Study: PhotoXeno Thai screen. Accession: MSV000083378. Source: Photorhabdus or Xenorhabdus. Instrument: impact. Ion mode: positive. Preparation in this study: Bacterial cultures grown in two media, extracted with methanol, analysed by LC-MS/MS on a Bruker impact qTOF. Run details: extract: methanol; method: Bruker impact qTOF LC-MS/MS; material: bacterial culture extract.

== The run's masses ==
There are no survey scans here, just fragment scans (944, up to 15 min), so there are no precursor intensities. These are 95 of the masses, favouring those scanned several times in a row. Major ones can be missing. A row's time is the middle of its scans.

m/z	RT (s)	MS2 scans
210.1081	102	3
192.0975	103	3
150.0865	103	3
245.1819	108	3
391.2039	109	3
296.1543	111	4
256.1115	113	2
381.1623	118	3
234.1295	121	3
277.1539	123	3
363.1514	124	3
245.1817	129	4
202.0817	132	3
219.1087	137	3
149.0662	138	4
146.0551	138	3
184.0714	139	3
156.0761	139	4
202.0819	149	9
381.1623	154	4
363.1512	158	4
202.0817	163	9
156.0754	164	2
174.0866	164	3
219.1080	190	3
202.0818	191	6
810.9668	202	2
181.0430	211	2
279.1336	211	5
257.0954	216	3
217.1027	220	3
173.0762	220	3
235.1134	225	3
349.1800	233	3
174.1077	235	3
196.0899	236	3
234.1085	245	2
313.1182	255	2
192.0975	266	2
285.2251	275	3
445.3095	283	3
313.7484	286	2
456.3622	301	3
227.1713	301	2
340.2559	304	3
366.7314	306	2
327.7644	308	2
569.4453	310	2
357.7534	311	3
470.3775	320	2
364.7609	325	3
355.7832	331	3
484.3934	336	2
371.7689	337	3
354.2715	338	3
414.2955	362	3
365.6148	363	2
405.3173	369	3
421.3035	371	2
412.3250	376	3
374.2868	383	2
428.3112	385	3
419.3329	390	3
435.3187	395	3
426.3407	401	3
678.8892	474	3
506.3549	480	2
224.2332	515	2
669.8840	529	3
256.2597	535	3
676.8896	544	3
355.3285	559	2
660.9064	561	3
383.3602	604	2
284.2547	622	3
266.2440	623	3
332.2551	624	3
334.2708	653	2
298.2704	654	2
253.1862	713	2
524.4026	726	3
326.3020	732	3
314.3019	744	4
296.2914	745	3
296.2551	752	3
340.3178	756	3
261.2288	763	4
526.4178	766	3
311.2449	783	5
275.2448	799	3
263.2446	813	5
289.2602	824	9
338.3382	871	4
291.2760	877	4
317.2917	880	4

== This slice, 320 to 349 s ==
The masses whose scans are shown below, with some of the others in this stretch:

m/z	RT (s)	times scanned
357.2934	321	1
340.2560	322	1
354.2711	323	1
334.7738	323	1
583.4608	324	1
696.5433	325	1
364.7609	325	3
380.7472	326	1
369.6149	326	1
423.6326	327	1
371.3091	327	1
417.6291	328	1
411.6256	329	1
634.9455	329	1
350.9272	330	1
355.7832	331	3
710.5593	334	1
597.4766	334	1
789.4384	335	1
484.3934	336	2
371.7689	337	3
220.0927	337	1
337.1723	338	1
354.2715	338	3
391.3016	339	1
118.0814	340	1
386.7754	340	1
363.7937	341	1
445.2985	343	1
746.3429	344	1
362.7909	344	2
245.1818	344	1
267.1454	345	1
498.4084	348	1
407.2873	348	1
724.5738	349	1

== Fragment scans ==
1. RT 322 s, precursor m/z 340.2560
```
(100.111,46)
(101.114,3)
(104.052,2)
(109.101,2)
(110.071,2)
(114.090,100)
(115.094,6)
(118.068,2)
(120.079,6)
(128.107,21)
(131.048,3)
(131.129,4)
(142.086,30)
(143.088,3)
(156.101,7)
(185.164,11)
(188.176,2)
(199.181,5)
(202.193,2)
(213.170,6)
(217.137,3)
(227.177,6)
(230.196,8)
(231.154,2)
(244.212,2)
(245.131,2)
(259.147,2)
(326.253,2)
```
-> Low-mass fragments fit 100.111 C6H14N+. Candidate ion formulas, none certain: C18H34N3O3+ 0.24.

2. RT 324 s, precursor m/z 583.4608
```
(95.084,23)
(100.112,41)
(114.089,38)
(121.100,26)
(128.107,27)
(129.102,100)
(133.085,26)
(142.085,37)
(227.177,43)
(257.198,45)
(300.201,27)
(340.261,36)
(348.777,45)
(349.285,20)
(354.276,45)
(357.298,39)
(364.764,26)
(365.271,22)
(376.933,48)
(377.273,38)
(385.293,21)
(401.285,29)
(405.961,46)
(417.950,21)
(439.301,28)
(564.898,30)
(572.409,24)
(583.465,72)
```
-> Low-mass fragments fit 100.112 C6H14N+.

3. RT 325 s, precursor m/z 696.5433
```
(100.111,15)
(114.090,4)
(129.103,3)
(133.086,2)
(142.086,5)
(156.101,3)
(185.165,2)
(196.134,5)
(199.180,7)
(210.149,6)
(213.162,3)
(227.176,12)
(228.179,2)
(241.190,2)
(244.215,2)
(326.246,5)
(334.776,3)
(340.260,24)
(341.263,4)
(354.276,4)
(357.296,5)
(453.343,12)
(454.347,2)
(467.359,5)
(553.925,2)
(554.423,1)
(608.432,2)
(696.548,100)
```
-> Best ion formula, uncertain: C35H70N9O5+. Confidence 0.59.
Annotated peaks:
- 100.111 C6H14N+
- 114.090 C6H12NO+
- 129.103 C6H13N2O+
- 142.086 C7H12NO2+
- 156.101 C8H14NO2+
- 185.165 C10H21N2O+
- 196.134 C11H18NO2+
- 199.180 C11H23N2O+
- 210.149 C12H20NO2+
- 213.162 C16H21+
- 241.190 C13H25N2O2+
- 244.215 C11H26N5O+
- 696.548 C35H70N9O5+ (precursor)

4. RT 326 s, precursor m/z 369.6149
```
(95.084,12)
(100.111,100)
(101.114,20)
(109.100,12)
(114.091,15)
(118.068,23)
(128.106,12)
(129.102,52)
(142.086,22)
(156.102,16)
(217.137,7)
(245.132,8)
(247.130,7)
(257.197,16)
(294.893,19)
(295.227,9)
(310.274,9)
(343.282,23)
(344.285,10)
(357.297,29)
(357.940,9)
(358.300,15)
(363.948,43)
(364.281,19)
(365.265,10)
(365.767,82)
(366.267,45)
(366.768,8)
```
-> Low-mass fragments fit 100.111 C6H14N+.

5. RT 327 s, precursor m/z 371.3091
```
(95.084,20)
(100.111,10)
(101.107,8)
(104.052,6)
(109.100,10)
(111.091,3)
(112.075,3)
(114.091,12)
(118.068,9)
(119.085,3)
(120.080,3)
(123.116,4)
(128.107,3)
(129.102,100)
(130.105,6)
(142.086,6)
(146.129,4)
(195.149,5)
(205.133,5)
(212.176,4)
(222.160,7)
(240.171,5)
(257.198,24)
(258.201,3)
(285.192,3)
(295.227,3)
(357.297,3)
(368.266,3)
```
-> Low-mass fragments fit 101.107 C5H13N2+, 100.111 C6H14N+.

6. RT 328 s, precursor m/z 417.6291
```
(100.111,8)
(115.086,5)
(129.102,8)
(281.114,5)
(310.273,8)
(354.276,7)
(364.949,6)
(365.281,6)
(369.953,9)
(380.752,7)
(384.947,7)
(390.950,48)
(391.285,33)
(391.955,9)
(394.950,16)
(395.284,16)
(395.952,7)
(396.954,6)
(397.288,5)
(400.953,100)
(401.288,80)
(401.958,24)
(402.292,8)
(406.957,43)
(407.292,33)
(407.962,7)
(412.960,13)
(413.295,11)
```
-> Low-mass fragments fit 115.086 C5H11N2O+, 100.111 C6H14N+.

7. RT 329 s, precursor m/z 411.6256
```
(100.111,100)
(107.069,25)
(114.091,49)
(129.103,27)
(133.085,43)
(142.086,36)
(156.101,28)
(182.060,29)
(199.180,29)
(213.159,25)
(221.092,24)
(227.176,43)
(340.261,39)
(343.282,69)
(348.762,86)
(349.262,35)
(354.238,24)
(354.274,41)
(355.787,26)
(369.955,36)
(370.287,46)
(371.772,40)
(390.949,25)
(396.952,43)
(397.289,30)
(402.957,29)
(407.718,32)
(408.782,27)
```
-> Low-mass fragments fit 129.103 C6H13N2O+, 107.069 C4H11O3+, 100.111 C6H14N+.

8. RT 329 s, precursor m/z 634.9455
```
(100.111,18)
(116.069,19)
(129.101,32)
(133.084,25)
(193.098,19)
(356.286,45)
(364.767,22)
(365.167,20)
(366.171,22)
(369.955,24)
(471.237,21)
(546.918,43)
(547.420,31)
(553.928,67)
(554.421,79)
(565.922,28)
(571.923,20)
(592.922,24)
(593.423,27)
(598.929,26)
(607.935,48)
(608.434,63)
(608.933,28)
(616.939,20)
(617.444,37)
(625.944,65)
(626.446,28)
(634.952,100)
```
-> Neutral losses: H2O to 616.939, HCN to 607.935, 2 H2O to 598.929. Low-mass fragments fit 116.069 C5H10NO2+, 100.111 C6H14N+.

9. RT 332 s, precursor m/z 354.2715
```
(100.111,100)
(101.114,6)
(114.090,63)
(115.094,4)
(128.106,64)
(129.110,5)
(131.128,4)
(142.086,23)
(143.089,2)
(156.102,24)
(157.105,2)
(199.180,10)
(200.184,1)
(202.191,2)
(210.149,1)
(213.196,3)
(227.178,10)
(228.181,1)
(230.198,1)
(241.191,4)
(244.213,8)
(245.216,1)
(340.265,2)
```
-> Low-mass fragments fit 100.111 C6H14N+. Candidate ion formulas, none certain: C19H36N3O3+ 0.20.

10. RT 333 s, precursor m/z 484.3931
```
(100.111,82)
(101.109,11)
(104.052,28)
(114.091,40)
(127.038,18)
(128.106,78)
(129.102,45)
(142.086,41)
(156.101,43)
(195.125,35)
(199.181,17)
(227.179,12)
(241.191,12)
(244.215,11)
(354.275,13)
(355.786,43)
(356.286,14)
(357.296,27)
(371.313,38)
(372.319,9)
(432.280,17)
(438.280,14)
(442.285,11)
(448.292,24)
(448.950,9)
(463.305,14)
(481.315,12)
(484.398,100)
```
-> Low-mass fragments fit 101.109 C5H13N2+, 100.111 C6H14N+.

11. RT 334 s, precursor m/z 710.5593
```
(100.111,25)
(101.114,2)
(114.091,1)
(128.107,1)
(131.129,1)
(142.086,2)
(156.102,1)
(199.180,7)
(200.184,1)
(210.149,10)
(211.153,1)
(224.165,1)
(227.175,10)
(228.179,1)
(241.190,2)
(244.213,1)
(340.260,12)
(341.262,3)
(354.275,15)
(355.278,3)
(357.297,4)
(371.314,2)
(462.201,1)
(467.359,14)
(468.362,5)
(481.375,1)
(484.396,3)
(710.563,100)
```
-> Best ion formula, uncertain: C36H72N9O5+. Confidence 0.54.
Annotated peaks:
- 100.111 C6H14N+
- 114.091 C6H12NO+
- 128.107 C7H14NO+
- 142.086 C7H12NO2+
- 156.102 C8H14NO2+
- 199.180 C11H23N2O+
- 210.149 C12H20NO2+
- 224.165 C13H22NO2+
- 241.190 C13H25N2O2+
- 244.213 C11H26N5O+
- 710.563 C36H72N9O5+ (precursor)

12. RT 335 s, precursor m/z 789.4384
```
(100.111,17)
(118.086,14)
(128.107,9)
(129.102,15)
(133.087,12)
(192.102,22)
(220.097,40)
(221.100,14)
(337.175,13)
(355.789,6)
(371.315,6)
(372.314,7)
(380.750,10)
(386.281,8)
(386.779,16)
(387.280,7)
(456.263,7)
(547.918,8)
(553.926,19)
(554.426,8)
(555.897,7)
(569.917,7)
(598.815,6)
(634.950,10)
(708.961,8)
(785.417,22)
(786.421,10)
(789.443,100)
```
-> Low-mass fragments fit 118.086 C5H12NO2+, 100.111 C6H14N+.

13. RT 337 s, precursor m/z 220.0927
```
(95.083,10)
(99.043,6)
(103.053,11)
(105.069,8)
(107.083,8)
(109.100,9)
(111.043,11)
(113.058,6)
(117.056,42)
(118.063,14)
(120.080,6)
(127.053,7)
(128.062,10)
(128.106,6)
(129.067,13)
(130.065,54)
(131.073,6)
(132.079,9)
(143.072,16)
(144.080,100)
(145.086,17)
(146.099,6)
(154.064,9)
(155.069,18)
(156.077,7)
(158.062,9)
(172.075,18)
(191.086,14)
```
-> Best ion formula, uncertain: C10H15NNaO3+. Confidence 0.66.
Annotated peaks:
- 99.043 C5H7O2+ (loss of C5H8NNaO)
- 103.053 C8H7+
- 120.080 C8H10N+ (loss of C2H5NaO3)
- 127.053 C10H7+
- 128.106 C7H14NO+ (loss of C3HNaO2)
- 130.065 C9H8N+
- 144.080 C10H10N+
- 145.086 C7H13O3+ (loss of C3H2NNa)
- 155.069 C8H11O3+ (loss of C2H4NNa)
- 156.077 C9H11NNa+ (loss of CH2O2 + H2O)

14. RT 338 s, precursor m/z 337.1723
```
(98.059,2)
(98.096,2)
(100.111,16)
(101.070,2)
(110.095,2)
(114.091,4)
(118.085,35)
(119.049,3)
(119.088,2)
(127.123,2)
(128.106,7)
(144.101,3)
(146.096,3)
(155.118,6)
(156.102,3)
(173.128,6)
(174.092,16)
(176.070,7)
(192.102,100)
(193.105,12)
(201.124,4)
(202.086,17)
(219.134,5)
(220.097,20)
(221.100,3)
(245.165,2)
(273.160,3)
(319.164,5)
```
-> Ion C17H25N2O5+, likely [M+H]+ of C17H24N2O5; structure open. Confidence 0.78. Class: Carboxylic acids and derivatives.
Annotated peaks:
- 100.111 C6H14N+
- 118.085 C5H12NO2+
- 128.106 C7H14NO+
- 155.118 C8H15N2O+ (loss of C9H10O4)
- 173.128 C8H17N2O2+ (loss of C9H8O3)
- 174.092 C11H12NO+ (loss of C6H13NO4)
- 176.070 C10H10NO2+ (loss of C7H15NO3)
- 192.102 C11H14NO2+ (loss of C6H11NO3)
- 202.086 C12H12NO2+ (loss of C5H13NO3)
- 219.134 C9H19N2O4+ (loss of C8H6O)
- 220.097 C12H14NO3+ (loss of C5H11NO2)
- 319.164 C17H23N2O4+ (loss of H2O)

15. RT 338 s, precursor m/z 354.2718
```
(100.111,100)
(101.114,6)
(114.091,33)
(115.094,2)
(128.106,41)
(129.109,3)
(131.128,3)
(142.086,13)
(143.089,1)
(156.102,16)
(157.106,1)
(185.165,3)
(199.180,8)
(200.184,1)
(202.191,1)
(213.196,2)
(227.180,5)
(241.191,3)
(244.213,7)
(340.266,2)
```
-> Low-mass fragments fit 100.111 C6H14N+. Candidate ion formulas, none certain: C19H36N3O3+ 0.29.

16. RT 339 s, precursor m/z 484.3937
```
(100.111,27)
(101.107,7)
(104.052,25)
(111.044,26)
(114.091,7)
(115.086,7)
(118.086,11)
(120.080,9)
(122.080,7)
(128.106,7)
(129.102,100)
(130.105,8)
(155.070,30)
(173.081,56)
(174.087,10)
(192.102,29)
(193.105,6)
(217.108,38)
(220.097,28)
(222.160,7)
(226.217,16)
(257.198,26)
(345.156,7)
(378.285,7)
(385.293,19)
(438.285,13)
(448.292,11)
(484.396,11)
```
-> Low-mass fragments fit 118.086 C5H12NO2+, 115.086 C5H11N2O+, 101.107 C5H13N2+, 100.111 C6H14N+.

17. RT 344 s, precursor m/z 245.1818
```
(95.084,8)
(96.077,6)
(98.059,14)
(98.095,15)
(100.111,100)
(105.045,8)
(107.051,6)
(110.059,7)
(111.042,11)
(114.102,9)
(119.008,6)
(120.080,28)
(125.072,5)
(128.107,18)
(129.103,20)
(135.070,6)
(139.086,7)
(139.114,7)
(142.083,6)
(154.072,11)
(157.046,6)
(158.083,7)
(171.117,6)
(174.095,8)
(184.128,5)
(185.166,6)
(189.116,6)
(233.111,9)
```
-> Candidate ion formulas, none certain: C12H25N2O3+ 0.12.

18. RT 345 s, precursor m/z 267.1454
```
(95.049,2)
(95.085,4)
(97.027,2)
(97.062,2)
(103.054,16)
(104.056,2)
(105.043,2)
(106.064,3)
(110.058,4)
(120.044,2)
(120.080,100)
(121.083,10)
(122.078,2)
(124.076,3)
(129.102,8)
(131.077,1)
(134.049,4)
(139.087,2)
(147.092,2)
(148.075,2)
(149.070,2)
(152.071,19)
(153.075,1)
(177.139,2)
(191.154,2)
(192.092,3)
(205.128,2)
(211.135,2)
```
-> Candidate ion formulas, none certain: C17H19N2O+ 0.16.

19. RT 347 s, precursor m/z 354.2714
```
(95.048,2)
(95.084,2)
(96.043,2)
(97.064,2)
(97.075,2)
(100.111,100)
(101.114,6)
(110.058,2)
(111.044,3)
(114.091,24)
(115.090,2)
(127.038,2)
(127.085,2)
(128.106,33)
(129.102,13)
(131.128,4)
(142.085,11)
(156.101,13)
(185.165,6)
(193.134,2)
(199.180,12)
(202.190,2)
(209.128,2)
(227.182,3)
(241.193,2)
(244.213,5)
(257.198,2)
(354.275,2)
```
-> Low-mass fragments fit 100.111 C6H14N+. Candidate ion formulas, none certain: C19H36N3O3+ 0.16.

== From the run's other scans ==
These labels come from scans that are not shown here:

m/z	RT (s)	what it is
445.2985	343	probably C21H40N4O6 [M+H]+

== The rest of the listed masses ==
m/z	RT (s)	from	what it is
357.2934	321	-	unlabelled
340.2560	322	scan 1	unlabelled
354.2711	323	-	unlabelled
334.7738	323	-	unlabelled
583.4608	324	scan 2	unlabelled
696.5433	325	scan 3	tentatively C35H70N9O5+
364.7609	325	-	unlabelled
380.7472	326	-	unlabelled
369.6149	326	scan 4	unlabelled
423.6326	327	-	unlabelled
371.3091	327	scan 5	unlabelled
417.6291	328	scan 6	unlabelled
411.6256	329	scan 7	unlabelled
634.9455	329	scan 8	unlabelled
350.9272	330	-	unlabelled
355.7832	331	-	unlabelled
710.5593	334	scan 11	tentatively C36H72N9O5+
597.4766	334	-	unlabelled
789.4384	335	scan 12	unlabelled
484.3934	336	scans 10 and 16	unlabelled
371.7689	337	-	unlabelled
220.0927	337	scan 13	tentatively C10H15NNaO3+
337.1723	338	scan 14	probably C17H24N2O5 [M+H]+
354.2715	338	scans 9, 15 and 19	unlabelled
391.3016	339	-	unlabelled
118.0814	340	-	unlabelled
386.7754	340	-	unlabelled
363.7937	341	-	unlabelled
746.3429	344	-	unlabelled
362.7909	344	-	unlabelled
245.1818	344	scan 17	unlabelled
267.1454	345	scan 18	unlabelled
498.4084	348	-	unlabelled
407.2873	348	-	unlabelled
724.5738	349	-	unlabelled